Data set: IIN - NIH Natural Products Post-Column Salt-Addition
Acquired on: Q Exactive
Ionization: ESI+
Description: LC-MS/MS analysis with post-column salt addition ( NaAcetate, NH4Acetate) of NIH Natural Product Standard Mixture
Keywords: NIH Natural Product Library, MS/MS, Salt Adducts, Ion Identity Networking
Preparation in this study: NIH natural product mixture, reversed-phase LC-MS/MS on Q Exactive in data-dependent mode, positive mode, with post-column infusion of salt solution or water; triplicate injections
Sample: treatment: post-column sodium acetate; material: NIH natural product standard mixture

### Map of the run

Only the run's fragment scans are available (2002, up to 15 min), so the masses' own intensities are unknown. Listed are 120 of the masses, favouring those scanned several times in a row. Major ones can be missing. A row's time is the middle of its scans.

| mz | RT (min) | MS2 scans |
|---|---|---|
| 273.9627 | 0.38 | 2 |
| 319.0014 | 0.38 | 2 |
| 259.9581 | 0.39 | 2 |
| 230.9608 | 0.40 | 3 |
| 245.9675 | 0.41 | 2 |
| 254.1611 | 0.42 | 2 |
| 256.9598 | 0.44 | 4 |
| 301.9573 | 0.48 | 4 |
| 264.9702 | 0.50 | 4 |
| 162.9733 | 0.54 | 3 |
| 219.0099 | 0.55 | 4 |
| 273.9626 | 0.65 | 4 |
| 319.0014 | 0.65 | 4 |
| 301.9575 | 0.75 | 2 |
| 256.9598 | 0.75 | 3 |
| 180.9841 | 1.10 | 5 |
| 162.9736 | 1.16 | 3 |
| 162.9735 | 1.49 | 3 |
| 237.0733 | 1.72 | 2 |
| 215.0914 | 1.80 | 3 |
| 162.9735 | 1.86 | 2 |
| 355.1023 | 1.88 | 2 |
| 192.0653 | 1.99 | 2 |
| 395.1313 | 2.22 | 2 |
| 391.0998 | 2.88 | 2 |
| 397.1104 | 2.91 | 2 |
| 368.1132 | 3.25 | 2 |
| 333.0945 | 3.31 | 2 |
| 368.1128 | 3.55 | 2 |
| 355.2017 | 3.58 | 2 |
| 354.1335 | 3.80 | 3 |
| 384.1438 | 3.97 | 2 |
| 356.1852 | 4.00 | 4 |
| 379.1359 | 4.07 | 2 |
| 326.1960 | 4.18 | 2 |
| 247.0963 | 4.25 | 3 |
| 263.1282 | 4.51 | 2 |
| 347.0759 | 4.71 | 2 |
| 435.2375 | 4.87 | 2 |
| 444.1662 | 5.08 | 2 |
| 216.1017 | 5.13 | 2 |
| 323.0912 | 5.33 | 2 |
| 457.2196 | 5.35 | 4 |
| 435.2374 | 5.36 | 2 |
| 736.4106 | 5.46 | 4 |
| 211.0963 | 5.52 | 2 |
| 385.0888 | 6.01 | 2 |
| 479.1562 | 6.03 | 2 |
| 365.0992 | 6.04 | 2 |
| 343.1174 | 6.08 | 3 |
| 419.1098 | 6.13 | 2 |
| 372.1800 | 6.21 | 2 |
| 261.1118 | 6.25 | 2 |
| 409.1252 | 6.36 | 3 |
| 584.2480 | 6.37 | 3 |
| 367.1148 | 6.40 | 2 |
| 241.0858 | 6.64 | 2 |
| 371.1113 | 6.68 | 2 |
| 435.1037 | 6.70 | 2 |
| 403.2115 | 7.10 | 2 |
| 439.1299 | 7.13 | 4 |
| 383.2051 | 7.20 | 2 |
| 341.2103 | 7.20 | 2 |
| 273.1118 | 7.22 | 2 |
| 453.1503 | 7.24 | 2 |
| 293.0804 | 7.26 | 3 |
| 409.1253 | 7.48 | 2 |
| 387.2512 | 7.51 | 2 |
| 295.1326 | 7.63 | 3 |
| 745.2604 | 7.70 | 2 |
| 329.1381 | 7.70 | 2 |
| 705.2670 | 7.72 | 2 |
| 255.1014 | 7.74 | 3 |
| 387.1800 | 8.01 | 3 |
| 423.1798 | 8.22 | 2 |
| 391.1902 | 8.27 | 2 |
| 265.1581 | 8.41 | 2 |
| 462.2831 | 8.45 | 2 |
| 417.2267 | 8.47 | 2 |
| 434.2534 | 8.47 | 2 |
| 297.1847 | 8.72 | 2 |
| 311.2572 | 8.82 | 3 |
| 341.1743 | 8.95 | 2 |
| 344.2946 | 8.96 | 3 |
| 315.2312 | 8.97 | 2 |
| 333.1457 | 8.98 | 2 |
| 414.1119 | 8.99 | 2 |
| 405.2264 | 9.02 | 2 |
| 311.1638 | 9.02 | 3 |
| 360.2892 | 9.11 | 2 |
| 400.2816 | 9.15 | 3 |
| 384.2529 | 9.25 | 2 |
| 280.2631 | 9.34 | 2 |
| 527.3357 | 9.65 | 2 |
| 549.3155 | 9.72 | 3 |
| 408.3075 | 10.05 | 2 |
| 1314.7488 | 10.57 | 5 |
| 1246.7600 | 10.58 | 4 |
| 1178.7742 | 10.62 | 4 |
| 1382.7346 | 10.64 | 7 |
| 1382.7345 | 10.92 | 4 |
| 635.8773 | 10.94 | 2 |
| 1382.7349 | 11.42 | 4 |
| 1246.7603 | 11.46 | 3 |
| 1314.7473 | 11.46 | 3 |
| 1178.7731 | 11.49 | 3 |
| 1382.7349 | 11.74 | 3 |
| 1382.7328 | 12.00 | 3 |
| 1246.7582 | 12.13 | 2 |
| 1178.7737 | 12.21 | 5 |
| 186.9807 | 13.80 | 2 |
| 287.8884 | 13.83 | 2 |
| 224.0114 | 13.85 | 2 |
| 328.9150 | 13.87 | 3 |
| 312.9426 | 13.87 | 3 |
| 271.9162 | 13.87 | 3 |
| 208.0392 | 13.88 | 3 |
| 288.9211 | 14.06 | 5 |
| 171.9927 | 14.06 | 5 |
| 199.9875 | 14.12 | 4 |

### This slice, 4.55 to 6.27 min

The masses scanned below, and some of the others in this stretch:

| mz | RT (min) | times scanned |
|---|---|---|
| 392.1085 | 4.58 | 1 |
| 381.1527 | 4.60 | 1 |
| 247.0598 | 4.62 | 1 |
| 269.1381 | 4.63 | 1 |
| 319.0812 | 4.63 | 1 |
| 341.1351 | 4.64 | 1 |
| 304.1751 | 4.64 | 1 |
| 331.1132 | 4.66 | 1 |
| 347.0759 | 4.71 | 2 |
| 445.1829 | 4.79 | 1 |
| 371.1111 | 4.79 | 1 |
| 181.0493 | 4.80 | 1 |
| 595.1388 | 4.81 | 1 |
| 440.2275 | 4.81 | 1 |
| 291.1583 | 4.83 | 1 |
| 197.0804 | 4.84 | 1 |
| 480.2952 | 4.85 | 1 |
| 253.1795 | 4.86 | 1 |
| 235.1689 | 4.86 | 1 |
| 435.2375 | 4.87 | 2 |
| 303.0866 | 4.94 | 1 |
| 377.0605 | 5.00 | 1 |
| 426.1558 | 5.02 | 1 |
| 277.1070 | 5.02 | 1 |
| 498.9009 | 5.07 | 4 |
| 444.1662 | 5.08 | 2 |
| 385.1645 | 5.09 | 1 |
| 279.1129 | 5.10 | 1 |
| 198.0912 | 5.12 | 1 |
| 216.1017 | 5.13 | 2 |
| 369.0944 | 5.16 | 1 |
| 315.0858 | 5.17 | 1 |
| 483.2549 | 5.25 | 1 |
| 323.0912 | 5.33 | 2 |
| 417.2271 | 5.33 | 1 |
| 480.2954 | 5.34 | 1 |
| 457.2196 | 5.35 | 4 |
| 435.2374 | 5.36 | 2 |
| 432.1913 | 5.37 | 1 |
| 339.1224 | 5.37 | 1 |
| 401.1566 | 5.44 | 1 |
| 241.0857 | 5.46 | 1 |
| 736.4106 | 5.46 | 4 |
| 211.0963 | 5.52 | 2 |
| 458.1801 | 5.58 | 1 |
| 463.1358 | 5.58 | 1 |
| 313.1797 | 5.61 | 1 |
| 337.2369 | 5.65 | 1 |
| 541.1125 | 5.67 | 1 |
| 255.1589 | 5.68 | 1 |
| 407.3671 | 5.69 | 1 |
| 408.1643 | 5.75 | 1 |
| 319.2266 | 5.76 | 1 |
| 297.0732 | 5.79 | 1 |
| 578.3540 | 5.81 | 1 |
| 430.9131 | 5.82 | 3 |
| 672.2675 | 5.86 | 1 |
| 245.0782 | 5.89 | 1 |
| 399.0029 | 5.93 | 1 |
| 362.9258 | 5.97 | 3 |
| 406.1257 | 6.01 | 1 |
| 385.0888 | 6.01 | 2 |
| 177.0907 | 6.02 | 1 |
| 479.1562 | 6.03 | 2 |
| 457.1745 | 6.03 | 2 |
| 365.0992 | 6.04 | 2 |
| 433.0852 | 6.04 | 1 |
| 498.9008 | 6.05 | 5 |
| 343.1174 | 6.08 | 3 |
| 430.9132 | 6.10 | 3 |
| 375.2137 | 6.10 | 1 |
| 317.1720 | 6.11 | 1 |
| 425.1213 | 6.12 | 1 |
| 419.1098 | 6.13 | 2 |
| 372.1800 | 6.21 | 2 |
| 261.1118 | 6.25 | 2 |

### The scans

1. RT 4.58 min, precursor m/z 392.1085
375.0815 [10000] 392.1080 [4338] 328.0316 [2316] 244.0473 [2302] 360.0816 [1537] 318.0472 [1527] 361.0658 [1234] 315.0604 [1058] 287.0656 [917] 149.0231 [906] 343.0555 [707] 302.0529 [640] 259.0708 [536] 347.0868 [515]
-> Level 4: C17H18N3O8+.
Fragment ions:
- 392.1080: C17H18N3O8+ precursor
- 375.0815: C17H15N2O8+ (loss of NH3)
- 361.0658: C16H13N2O8+ (loss of CH5N)
- 360.0816: C16H14N3O7+ (loss of CH4O)
- 347.0868: C16H15N2O7+ (loss of CH3NO)
- 343.0555: C16H11N2O7+
- 328.0316: C15H8N2O7+•
- 318.0472: C14H10N2O7+•
- 315.0604: C15H11N2O6+ (loss of C2H7NO2)
- 287.0656: C14H11N2O5+ (loss of C3H7NO3)
- 259.0708: C13H11N2O4+ (loss of C4H7NO4)
- 244.0473: C12H8N2O4+•
- 149.0231: C8H5O3+

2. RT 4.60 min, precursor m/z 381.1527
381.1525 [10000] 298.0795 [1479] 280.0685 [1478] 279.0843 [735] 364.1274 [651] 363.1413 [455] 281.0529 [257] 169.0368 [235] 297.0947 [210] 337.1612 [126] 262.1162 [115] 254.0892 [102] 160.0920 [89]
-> Tentatively aurantiomide B, CC(C)CC1(O)N=C(O)C(CCC(N)=O)n2c1nc1ccccc1c2=O (C18H22N4O4, [M+Na]+). (p = 0.68).
Fragment ions:
- 381.1525: C18H22N4NaO4+ precursor
- 364.1274: C18H19N3NaO4+ (loss of NH3)
- 363.1413: C18H20N4NaO3+ (loss of H2O)
- 298.0795: C13H13N3NaO4+ (loss of C5H9N)
- 297.0947: C13H14N4NaO3+ (loss of C5H8O)
- 281.0529: C13H10N2NaO4+ (loss of C5H12N2)
- 280.0685: C13H11N3NaO3+ (loss of C5H11NO)
- 279.0843: C13H12N4NaO2+ (loss of C5H10O2)
- 262.1162: C11H17N3NaO3+ (loss of C7H5NO)
- 254.0892: C12H13N3NaO2+ (loss of C6H9NO2)
- 169.0368: C8H6N2NaO+
Structure candidates for C18H22N4O4 [M+Na]+, most likely first:
- aurantiomide B, CC(C)CC1(O)N=C(O)C(CCC(N)=O)n2c1nc1ccccc1c2=O (68%)
- other (32%)

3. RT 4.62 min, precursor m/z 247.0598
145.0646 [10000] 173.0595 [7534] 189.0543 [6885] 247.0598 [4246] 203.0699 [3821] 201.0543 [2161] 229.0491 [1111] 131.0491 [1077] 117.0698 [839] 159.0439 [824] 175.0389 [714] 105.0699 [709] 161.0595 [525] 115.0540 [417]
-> Composition C13H11O5+; not identified further. (p = 0.99).
Fragment ions:
- 247.0598: C13H11O5+ precursor
- 229.0491: C13H9O4+ (loss of H2O)
- 203.0699: C12H11O3+ (loss of CO2)
- 201.0543: C12H9O3+ (loss of CH2O2)
- 189.0543: C11H9O3+ (loss of C2H2O2)
- 175.0389: C10H7O3+ (loss of C3H4O2)
- 173.0595: C11H9O2+ (loss of C2H2O3)
- 161.0595: C10H9O2+ (loss of C3H2O3)
- 159.0439: C10H7O2+ (loss of C3H4O3)
- 145.0646: C10H9O+ (loss of C3H2O4)
- 131.0491: C9H7O+ (loss of C4H4O4)
- 117.0698: C9H9+ (loss of C4H2O5)
- 115.0540: C9H7+ (loss of C4H4O5)

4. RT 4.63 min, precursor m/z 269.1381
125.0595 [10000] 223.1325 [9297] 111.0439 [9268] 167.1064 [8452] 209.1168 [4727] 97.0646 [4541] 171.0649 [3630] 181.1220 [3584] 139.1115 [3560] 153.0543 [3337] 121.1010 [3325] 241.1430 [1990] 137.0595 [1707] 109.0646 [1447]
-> Composition C14H21O5+; not identified further. (p = 1.00).
Fragment ions:
- 241.1430: C13H21O4+ (loss of CO)
- 223.1325: C13H19O3+ (loss of CH2O2)
- 209.1168: C12H17O3+ (loss of C2H4O2)
- 181.1220: C11H17O2+ (loss of C3H4O3)
- 171.0649: C8H11O4+ (loss of C6H10O)
- 167.1064: C10H15O2+ (loss of C4H6O3)
- 153.0543: C8H9O3+ (loss of C6H12O2)
- 139.1115: C9H15O+ (loss of C5H6O4)
- 137.0595: C8H9O2+ (loss of C6H12O3)
- 125.0595: C7H9O2+ (loss of C7H12O3)
- 121.1010: C9H13+ (loss of C5H8O5)
- 111.0439: C6H7O2+ (loss of C8H14O3)
- 109.0646: C7H9O+ (loss of C7H12O4)
- 97.0646: C6H9O+ (loss of C8H12O4)

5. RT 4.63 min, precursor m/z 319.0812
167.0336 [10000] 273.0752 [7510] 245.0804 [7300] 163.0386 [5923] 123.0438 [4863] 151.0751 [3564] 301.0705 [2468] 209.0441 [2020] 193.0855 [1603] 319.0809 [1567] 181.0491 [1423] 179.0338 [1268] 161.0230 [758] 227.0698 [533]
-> Tentatively COc1cc(O)c2c(c1)OC(c1ccc(O)c(O)c1)C(O)C2=O (C16H14O7, [M+H]+). (p = 0.57). Likely class: Flavonoids.
Fragment ions:
- 319.0809: C16H15O7+ precursor
- 301.0705: C16H13O6+ (loss of H2O)
- 273.0752: C15H13O5+ (loss of CH2O2)
- 245.0804: C14H13O4+ (loss of C2H2O3)
- 227.0698: C14H11O3+ (loss of C2H4O4)
- 209.0441: C10H9O5+ (loss of C6H6O2)
- 181.0491: C9H9O4+ (loss of C7H6O3)
- 179.0338: C9H7O4+ (loss of C7H8O3)
- 167.0336: C8H7O4+ (loss of C8H8O3)
- 163.0386: C9H7O3+ (loss of C7H8O4)
- 161.0230: C9H5O3+ (loss of C7H10O4)
- 151.0751: C9H11O2+ (loss of C7H4O5)
- 123.0438: C7H7O2+ (loss of C9H8O5)
Structure candidates for C16H14O7 [M+H]+, most likely first:
- COc1cc(O)c2c(c1)OC(c1ccc(O)c(O)c1)C(O)C2=O (57%)
- Cc1c(O)cc2c(c1O)C(=O)C(O)C(c1ccc(O)c(O)c1)O2 (11%)
- Cc1c(O)cc(O)c2c1OC(c1ccc(O)c(O)c1)C(O)C2=O (5%)
- other (27%)

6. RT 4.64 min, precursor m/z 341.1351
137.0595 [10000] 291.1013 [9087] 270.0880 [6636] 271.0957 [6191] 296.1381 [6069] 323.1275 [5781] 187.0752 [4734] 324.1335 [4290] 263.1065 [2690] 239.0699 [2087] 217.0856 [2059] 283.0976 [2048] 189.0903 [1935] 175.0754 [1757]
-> Ion formula probably C20H21O5+. (p = 0.80).
Fragment ions:
- 323.1275: C20H19O4+ (loss of H2O)
- 291.1013: C19H15O3+
- 271.0957: C16H15O4+ (loss of C4H6O)
- 270.0880: C16H14O4+•
- 263.1065: C18H15O2+ (loss of C2H6O3)
- 239.0699: C15H11O3+ (loss of C5H10O2)
- 217.0856: C13H13O3+ (loss of C7H8O2)
- 189.0903: C12H13O2+ (loss of C8H8O3)
- 187.0752: C12H11O2+ (loss of C8H10O3)
- 175.0754: C11H11O2+ (loss of C9H10O3)
- 137.0595: C8H9O2+

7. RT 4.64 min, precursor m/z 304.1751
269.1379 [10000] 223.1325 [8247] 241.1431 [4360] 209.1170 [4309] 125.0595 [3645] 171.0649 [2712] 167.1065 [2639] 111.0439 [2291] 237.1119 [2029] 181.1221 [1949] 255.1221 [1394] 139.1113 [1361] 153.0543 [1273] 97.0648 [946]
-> Putatively methyl 2-ethyl-4-[(3R,4R,5S)-5-hydroxy-4,5-dimethyl-2-oxooxolan-3-yl]-2-methyl-3-oxobutanoate (C14H22O6, [M+NH4]+): CCC(C)(C(=O)CC1C(=O)OC(C)(O)C1C)C(=O)OC. Belongs to Fatty Acyls.
Fragment ions:
- 269.1379: C14H21O5+ (loss of H2O + NH3)
- 255.1221: C13H19O5+
- 241.1431: C13H21O4+ (loss of CH5NO2)
- 237.1119: C13H17O4+
- 223.1325: C13H19O3+
- 209.1170: C12H17O3+
- 181.1221: C11H17O2+ (loss of C3H9NO4)
- 171.0649: C8H11O4+ from *C(=O)CC1C(=O)OC(C)(O)C1C
- 167.1065: C10H15O2+ (loss of C4H11NO4)
- 153.0543: C8H9O3+
- 139.1113: C9H15O+ (loss of C5H11NO5)
- 125.0595: C7H9O2+ (loss of C7H17NO4)
- 111.0439: C6H7O2+ (loss of C8H19NO4)

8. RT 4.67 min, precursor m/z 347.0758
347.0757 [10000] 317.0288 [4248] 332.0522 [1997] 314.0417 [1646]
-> COc1c(O)c(OC)c2oc(-c3ccc(O)c(O)c3)cc(=O)c2c1O or a close isomer (C17H14O8, [M+H]+). (p = 0.95). Likely class: Flavonoids.
Fragment ions:
- 347.0757: C17H15O8+ precursor
- 332.0522: C16H12O8+•
- 317.0288: C15H9O8+ (loss of C2H6)
- 314.0417: C16H10O7+•

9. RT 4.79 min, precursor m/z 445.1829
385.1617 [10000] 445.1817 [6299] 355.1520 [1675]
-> Composition C22H30NaO8+; not identified further. (p = 0.97).
Fragment ions:
- 445.1817: C22H30NaO8+ precursor
- 385.1617: C20H26NaO6+ (loss of C2H4O2)
- 355.1520: C19H24NaO5+ (loss of C3H6O3)
Structure candidates for C22H30O8 [M+Na]+, most likely first:
- CC(=O)OC1CC(C)(O)C(O)(CCc2ccoc2)C23CCCC(CO)(C(=O)OC2)C13 (16%)
- CC(=O)OC1CC(O)(CO)C(O)(CCc2ccoc2)C23CCCC(C)(C(=O)OC2)C13 (15%)
- other (69%)

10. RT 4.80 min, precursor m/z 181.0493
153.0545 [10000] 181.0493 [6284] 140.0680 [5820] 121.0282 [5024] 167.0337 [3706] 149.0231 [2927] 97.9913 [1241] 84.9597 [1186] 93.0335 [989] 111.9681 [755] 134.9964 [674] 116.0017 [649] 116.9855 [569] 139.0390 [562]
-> Composition C9H9O4+; not identified further. (p = 1.00).
Fragment ions:
- 181.0493: C9H9O4+ precursor
- 167.0337: C8H7O4+ (loss of CH2)
- 153.0545: C8H9O3+ (loss of CO)
- 149.0231: C8H5O3+ (loss of CH4O)
- 139.0390: C7H7O3+ (loss of C2H2O)
- 121.0282: C7H5O2+ (loss of C2H4O2)
- 93.0335: C6H5O+ (loss of C3H4O3)
Structure candidates for C9H10O5 [M+H-H2O]+, most likely first:
- 2-(5-methoxycarbonylfuran-2-yl)propanoic acid, COC(=O)c1ccc(C(C)C(=O)O)o1 (13%)
- other (87%)

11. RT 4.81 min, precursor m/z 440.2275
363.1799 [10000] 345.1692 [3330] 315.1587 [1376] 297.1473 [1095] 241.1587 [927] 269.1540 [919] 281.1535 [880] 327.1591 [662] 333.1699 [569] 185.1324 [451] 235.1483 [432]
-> Ion C22H34NO8+, likely [M+NH4]+ of C22H30O8; structure open. (p = 0.98). Likely class: Prenol lipids.
Fragment ions:
- 363.1799: C20H27O6+ (loss of C2H7NO2)
- 345.1692: C20H25O5+
- 333.1699: C19H25O5+ (loss of C3H9NO3)
- 327.1591: C20H23O4+
- 315.1587: C19H23O4+
- 297.1473: C19H21O3+
- 281.1535: C19H21O2+
- 241.1587: C17H21O+ (loss of C5H13NO7)
- 235.1483: C18H19+
- 185.1324: C14H17+

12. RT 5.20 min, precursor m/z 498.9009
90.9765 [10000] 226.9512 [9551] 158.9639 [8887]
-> Reads as salt cluster ion. (p = 0.96)

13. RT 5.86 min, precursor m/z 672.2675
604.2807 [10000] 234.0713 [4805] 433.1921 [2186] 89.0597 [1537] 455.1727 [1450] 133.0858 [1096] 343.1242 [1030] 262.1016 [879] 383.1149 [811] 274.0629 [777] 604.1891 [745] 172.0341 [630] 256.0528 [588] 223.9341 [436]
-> Not annotated.

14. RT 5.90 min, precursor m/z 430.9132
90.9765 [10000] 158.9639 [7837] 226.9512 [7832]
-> Reads as salt cluster ion. (p = 0.84)

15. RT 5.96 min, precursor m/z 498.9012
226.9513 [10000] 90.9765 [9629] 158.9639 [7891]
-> Reads as salt cluster ion. (p = 0.96)

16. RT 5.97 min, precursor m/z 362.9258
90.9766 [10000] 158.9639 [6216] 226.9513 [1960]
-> Reads as salt cluster ion. (p = 0.94)

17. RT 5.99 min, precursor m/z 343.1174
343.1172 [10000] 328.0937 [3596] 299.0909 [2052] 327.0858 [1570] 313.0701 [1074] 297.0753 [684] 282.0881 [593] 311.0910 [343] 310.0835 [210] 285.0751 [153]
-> Ion C19H19O6+, likely [M+H]+ of C19H18O6; structure open. (p = 0.98). Likely class: Flavonoids.
Fragment ions:
- 343.1172: C19H19O6+ precursor
- 328.0937: C18H16O6+•
- 327.0858: C18H15O6+ (loss of CH4)
- 313.0701: C17H13O6+ (loss of C2H6)
- 311.0910: C18H15O5+ (loss of CH4O)
- 299.0909: C17H15O5+ (loss of C2H4O)
- 297.0753: C17H13O5+ (loss of C2H6O)
- 285.0751: C16H13O5+ (loss of C3H6O)
- 282.0881: C17H14O4+•
Structure candidates for C19H18O6 [M+H]+, most likely first:
- zapotin, COc1cccc(OC)c1-c1cc(=O)c2c(OC)c(OC)ccc2o1 (11%)
- other (89%)

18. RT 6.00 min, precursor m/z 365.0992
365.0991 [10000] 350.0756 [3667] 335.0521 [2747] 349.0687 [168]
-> Appears at about the same time as scan 17, and the two masses fit one molecule, C19H18O6, as [M+H]+ there and [M+Na]+ here. [M+Na]+ of C19H18O6; a weak lead is 6-Demethoxytangeretin, COc1ccc(-c2cc(=O)c3c(OC)cc(OC)c(OC)c3o2)cc1 or something close to it. (p = 0.61). Likely class: Flavonoids.
Fragment ions:
- 365.0991: C19H18NaO6+ precursor
- 350.0756: C18H15NaO6+•
- 349.0687: C18H14NaO6+ (loss of CH4)
- 335.0521: C17H12NaO6+ (loss of C2H6)

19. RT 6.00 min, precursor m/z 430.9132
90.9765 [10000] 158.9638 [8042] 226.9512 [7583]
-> Reads as salt cluster ion. (p = 0.84)

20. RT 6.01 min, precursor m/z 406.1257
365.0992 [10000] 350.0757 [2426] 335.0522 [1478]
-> Composition C21H21NNaO6+; not identified further. Another ion of the same compound would help confirm this. (p = 0.98).
Fragment ions:
- 365.0992: C19H18NaO6+ (loss of C2H3N)
- 350.0757: C18H15NaO6+•
- 335.0522: C17H12NaO6+ (loss of C4H9N)

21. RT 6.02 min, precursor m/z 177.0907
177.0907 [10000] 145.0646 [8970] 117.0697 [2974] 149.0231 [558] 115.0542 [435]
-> Composition C11H13O2+; not identified further. (p = 1.00).
Fragment ions:
- 177.0907: C11H13O2+ precursor
- 145.0646: C10H9O+ (loss of CH4O)
- 117.0697: C9H9+ (loss of C2H4O2)
- 115.0542: C9H7+ (loss of C2H6O2)

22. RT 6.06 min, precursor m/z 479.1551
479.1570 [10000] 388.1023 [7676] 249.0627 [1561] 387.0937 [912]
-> Ion C27H24N2NaO5+, likely [M+Na]+ of C27H24N2O5; structure open. (p = 0.86).
Fragment ions:
- 479.1570: C27H24N2NaO5+ precursor
- 388.1023: C20H17N2NaO5+•
- 387.0937: C20H16N2NaO5+ (loss of C7H8)
- 249.0627: C13H10N2NaO2+

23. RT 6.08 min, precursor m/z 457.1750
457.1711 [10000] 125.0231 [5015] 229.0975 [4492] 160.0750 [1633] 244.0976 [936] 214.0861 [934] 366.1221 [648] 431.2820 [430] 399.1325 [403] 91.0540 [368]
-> Elutes with scan 22, and the two masses fit one molecule, C27H24N2O5, as [M+Na]+ there and [M+H]+ here. From this scan alone: Unknown.

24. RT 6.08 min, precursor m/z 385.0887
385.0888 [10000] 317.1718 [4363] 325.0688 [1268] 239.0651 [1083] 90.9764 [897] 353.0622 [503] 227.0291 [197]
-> Composition C18H18NaO8+; not identified further. This scan alone may not settle the call.

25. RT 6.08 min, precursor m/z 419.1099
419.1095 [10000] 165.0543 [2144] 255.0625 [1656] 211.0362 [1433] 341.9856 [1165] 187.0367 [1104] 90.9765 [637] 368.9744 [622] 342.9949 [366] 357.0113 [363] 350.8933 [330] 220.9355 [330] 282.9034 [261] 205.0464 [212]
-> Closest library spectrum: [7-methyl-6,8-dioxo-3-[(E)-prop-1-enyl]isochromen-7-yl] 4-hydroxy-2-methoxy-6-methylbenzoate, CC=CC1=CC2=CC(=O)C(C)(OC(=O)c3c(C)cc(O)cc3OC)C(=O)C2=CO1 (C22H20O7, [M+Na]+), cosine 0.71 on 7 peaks; too weak to name it.

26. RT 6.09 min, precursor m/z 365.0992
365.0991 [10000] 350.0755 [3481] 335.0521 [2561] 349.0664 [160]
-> Appears at about the same time as scan 17, and together they fit one molecule, C19H18O6, as [M+H]+ there and [M+Na]+ here. [M+Na]+ of C19H18O6; a weak lead is 6-Demethoxytangeretin, COc1ccc(-c2cc(=O)c3c(OC)cc(OC)c(OC)c3o2)cc1 or something close to it. (p = 0.61). Likely class: Flavonoids.
Fragment ions:
- 365.0991: C19H18NaO6+ precursor
- 350.0755: C18H15NaO6+•
- 335.0521: C17H12NaO6+ (loss of C2H6)

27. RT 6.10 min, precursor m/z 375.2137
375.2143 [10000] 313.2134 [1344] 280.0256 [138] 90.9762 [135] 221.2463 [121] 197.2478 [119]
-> Composition C20H32NaO5+; not identified further. (p = 0.96).
Fragment ions:
- 375.2143: C20H32NaO5+ precursor
- 313.2134: C19H30NaO2+ (loss of CH2O3)

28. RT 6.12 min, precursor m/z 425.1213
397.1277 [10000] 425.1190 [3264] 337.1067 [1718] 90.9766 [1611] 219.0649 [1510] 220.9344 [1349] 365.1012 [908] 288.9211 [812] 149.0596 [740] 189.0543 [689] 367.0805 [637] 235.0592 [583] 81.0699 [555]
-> Composition C23H21O8+; not identified further. (p = 1.00). Likely class: Isoflavonoids.
Fragment ions:
- 425.1190: C23H21O8+ precursor
- 397.1277: C22H21O7+ (loss of CO)
- 367.0805: C20H15O7+ (loss of C3H6O)
- 365.1012: C21H17O6+ (loss of C2H4O2)
- 337.1067: C20H17O5+ (loss of C3H4O3)
- 235.0592: C12H11O5+ (loss of C11H10O3)
- 219.0649: C12H11O4+
- 189.0543: C11H9O3+
- 149.0596: C9H9O2+
- 81.0699: C6H9+

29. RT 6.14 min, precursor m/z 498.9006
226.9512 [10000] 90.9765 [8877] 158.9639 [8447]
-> Reads as salt cluster ion. (p = 0.96)

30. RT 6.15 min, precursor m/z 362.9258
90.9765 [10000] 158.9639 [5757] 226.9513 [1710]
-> Reads as salt cluster ion. (p = 0.94)

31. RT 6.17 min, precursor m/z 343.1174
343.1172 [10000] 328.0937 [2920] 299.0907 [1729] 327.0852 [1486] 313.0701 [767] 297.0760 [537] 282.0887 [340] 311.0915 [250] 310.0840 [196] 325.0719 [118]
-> Elutes with scan 18, and the two masses fit one molecule, C19H18O6, as [M+Na]+ there and [M+H]+ here. So this ion is probably C19H19O6+.
Fragment ions:
- 343.1172: C19H19O6+ precursor
- 328.0937: C18H16O6+•
- 327.0852: C18H15O6+ (loss of CH4)
- 313.0701: C17H13O6+ (loss of C2H6)
- 311.0915: C18H15O5+ (loss of CH4O)
- 299.0907: C17H15O5+ (loss of C2H4O)
- 297.0760: C17H13O5+ (loss of C2H6O)
- 282.0887: C17H14O4+•
Structure candidates for C19H18O6 [M+H]+, most likely first:
- zapotin, COc1cccc(OC)c1-c1cc(=O)c2c(OC)c(OC)ccc2o1 (11%)
- other (89%)

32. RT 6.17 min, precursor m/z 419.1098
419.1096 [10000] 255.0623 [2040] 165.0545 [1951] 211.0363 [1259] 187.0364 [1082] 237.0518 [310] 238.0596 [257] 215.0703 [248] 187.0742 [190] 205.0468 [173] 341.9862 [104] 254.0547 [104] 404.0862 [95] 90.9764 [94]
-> Ion C22H20NaO7+, likely [M+Na]+ of C22H20O7; structure open. (p = 0.98). Likely class: Azaphilones.
Fragment ions:
- 419.1096: C22H20NaO7+ precursor
- 255.0623: C13H12NaO4+ (loss of C9H8O3)
- 238.0596: C13H11NaO3+•
- 237.0518: C13H10NaO3+ (loss of C9H10O4)
- 215.0703: C13H11O3+
- 211.0363: C11H8NaO3+
- 205.0468: C9H10NaO4+
- 187.0742: C12H11O2+
- 187.0364: C9H8NaO3+
- 165.0545: C9H9O3+

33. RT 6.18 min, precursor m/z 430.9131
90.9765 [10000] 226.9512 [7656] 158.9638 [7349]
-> Reads as salt cluster ion. (p = 0.84)

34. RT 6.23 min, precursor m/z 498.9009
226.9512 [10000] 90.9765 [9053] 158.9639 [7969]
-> Reads as salt cluster ion. (p = 0.96)

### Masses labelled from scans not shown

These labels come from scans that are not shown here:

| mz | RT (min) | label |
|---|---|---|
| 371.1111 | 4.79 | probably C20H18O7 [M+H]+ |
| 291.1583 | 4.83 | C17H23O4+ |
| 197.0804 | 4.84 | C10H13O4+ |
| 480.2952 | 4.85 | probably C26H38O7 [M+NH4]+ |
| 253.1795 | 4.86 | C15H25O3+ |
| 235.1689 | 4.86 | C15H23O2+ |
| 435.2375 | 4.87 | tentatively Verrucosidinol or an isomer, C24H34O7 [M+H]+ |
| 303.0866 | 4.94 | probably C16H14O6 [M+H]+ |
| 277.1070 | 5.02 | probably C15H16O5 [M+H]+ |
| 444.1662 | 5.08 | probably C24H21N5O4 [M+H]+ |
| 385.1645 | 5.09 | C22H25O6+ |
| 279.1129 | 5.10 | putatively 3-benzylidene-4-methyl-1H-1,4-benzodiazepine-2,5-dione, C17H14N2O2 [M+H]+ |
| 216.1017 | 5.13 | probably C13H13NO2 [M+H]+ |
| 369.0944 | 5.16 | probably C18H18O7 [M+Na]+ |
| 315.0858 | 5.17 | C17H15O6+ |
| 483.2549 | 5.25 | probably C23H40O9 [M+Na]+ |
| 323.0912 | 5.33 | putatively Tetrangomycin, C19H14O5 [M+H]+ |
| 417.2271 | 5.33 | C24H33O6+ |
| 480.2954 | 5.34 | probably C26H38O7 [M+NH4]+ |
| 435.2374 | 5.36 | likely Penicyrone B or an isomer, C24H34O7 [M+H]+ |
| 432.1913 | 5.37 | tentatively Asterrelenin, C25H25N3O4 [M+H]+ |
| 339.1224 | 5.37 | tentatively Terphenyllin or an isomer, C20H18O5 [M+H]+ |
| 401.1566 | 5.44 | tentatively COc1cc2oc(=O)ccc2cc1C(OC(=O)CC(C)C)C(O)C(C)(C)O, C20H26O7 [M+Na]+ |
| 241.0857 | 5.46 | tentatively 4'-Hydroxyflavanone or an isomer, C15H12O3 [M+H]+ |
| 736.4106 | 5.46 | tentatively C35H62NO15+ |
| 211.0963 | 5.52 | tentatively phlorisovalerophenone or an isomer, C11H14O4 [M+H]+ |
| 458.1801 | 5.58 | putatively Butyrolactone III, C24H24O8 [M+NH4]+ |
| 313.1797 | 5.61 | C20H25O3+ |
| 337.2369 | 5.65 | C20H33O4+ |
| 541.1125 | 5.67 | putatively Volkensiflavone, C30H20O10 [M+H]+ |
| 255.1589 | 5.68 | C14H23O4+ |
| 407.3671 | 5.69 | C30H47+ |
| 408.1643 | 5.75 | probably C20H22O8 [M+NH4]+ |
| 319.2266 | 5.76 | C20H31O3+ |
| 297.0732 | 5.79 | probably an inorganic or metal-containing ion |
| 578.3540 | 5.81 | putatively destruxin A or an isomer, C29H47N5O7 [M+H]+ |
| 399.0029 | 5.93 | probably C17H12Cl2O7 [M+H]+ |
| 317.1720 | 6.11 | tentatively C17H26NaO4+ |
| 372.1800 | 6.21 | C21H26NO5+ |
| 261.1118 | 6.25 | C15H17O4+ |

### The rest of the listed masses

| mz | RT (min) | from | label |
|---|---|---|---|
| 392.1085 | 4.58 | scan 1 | C17H18N3O8+ |
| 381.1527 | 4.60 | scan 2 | tentatively aurantiomide B, C18H22N4O4 [M+Na]+ |
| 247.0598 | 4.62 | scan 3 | C13H11O5+ |
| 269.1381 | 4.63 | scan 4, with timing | probably [M+H-H2O]+ of the molecule that gives 304.1751 (C14H22O6) |
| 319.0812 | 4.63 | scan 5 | tentatively COc1cc(O)c2c(c1)OC(c1ccc(O)c(O)c1)C(O)C2=O, C16H14O7 [M+H]+ |
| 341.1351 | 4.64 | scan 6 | tentatively C20H21O5+ |
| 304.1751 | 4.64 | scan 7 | putatively methyl 2-ethyl-4-[(3R,4R,5S)-5-hydroxy-4,5-dimethyl-2-oxooxolan-3-yl]-2-methyl-3-oxobutanoate, C14H22O6 [M+NH4]+ |
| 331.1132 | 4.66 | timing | probably [M+2Na-H]+ of the molecule that gives 304.1751 (C14H22O6) |
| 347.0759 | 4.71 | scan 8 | COc1c(O)c(OC)c2oc(-c3ccc(O)c(O)c3)cc(=O)c2c1O or an isomer, C17H14O8 [M+H]+ |
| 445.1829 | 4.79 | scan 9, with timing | probably [M+Na]+ of the molecule that gives 440.2275 (C22H30O8) |
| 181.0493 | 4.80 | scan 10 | C9H9O4+ |
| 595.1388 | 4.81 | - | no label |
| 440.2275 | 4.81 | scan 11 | probably C22H30O8 [M+NH4]+ |
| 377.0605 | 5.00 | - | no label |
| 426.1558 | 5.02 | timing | probably [M+H-H2O]+ of the molecule that gives 444.1662 (C24H21N5O4) |
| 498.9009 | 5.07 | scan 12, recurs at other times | probably a salt cluster ion (perhaps background, or a peak's tail) |
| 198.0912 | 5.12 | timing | probably [M+H-H2O]+ of the molecule that gives 216.1017 (C13H13NO2) |
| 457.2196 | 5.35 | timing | probably [M+Na]+ of the molecule that gives 435.2374 (likely Penicyrone B or an isomer) |
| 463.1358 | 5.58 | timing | probably [M+Na]+ of the molecule that gives 458.1801 (putatively Butyrolactone III) |
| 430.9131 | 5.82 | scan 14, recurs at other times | probably a salt cluster ion (perhaps background, or a peak's tail) |
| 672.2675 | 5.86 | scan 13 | no label |
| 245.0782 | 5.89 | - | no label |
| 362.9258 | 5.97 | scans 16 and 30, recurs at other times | probably a salt cluster ion (perhaps background, or a peak's tail) |
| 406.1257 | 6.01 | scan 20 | probably C21H21NNaO6+ |
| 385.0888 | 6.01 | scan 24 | probably C18H18NaO8+ |
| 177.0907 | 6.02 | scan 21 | C11H13O2+ |
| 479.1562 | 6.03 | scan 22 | probably C27H24N2O5 [M+Na]+ |
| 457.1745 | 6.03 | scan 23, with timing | probably [M+H]+ of the molecule that gives 479.1562 (C27H24N2O5) |
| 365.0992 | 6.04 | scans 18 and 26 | tentatively 6-Demethoxytangeretin or an isomer, C19H18O6 [M+Na]+ |
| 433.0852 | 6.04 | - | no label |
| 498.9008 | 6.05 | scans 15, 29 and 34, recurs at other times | probably a salt cluster ion (perhaps background, or a peak's tail) |
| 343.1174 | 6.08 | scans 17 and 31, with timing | probably [M+H]+ of the molecule that gives 365.0992 (tentatively 6-Demethoxytangeretin or an isomer) |
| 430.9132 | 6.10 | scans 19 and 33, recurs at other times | probably a salt cluster ion (perhaps background, or a peak's tail) |
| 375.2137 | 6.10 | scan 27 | C20H32NaO5+ |
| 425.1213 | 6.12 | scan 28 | C23H21O8+ |
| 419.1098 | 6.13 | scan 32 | probably C22H20O7 [M+Na]+ |

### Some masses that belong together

- At 4.64 min, 3 masses probably come from one molecule, putatively methyl 2-ethyl-4-[(3R,4R,5S)-5-hydroxy-4,5-dimethyl-2-oxooxolan-3-yl]-2-methyl-3-oxobutanoate (C14H22O6): 304.1751 [M+NH4]+, 269.1381 [M+H-H2O]+ and 331.1132 [M+2Na-H]+.
- At 4.81 min, 2 masses probably come from one molecule, C22H30O8: 440.2275 [M+NH4]+ and 445.1829 [M+Na]+.
- At 5.08 min, 2 masses probably come from one molecule, C24H21N5O4: 444.1662 [M+H]+ and 426.1558 [M+H-H2O]+.
- At 5.13 min, 2 masses probably come from one molecule, C13H13NO2: 216.1017 [M+H]+ and 198.0912 [M+H-H2O]+.
- At 5.36 min, 2 masses probably come from one molecule, likely Penicyrone B or an isomer (C24H34O7): 435.2374 [M+H]+ and 457.2196 [M+Na]+.
- At 5.58 min, 2 masses probably come from one molecule, putatively Butyrolactone III (C24H24O8): 458.1801 [M+NH4]+ and 463.1358 [M+Na]+.
- At 6.03 min, 2 masses probably come from one molecule, C27H24N2O5: 479.1562 [M+Na]+ and 457.1745 [M+H]+.
- At 6.04 min, 2 masses probably come from one molecule, tentatively 6-Demethoxytangeretin or an isomer (C19H18O6): 365.0992 [M+Na]+ and 343.1174 [M+H]+.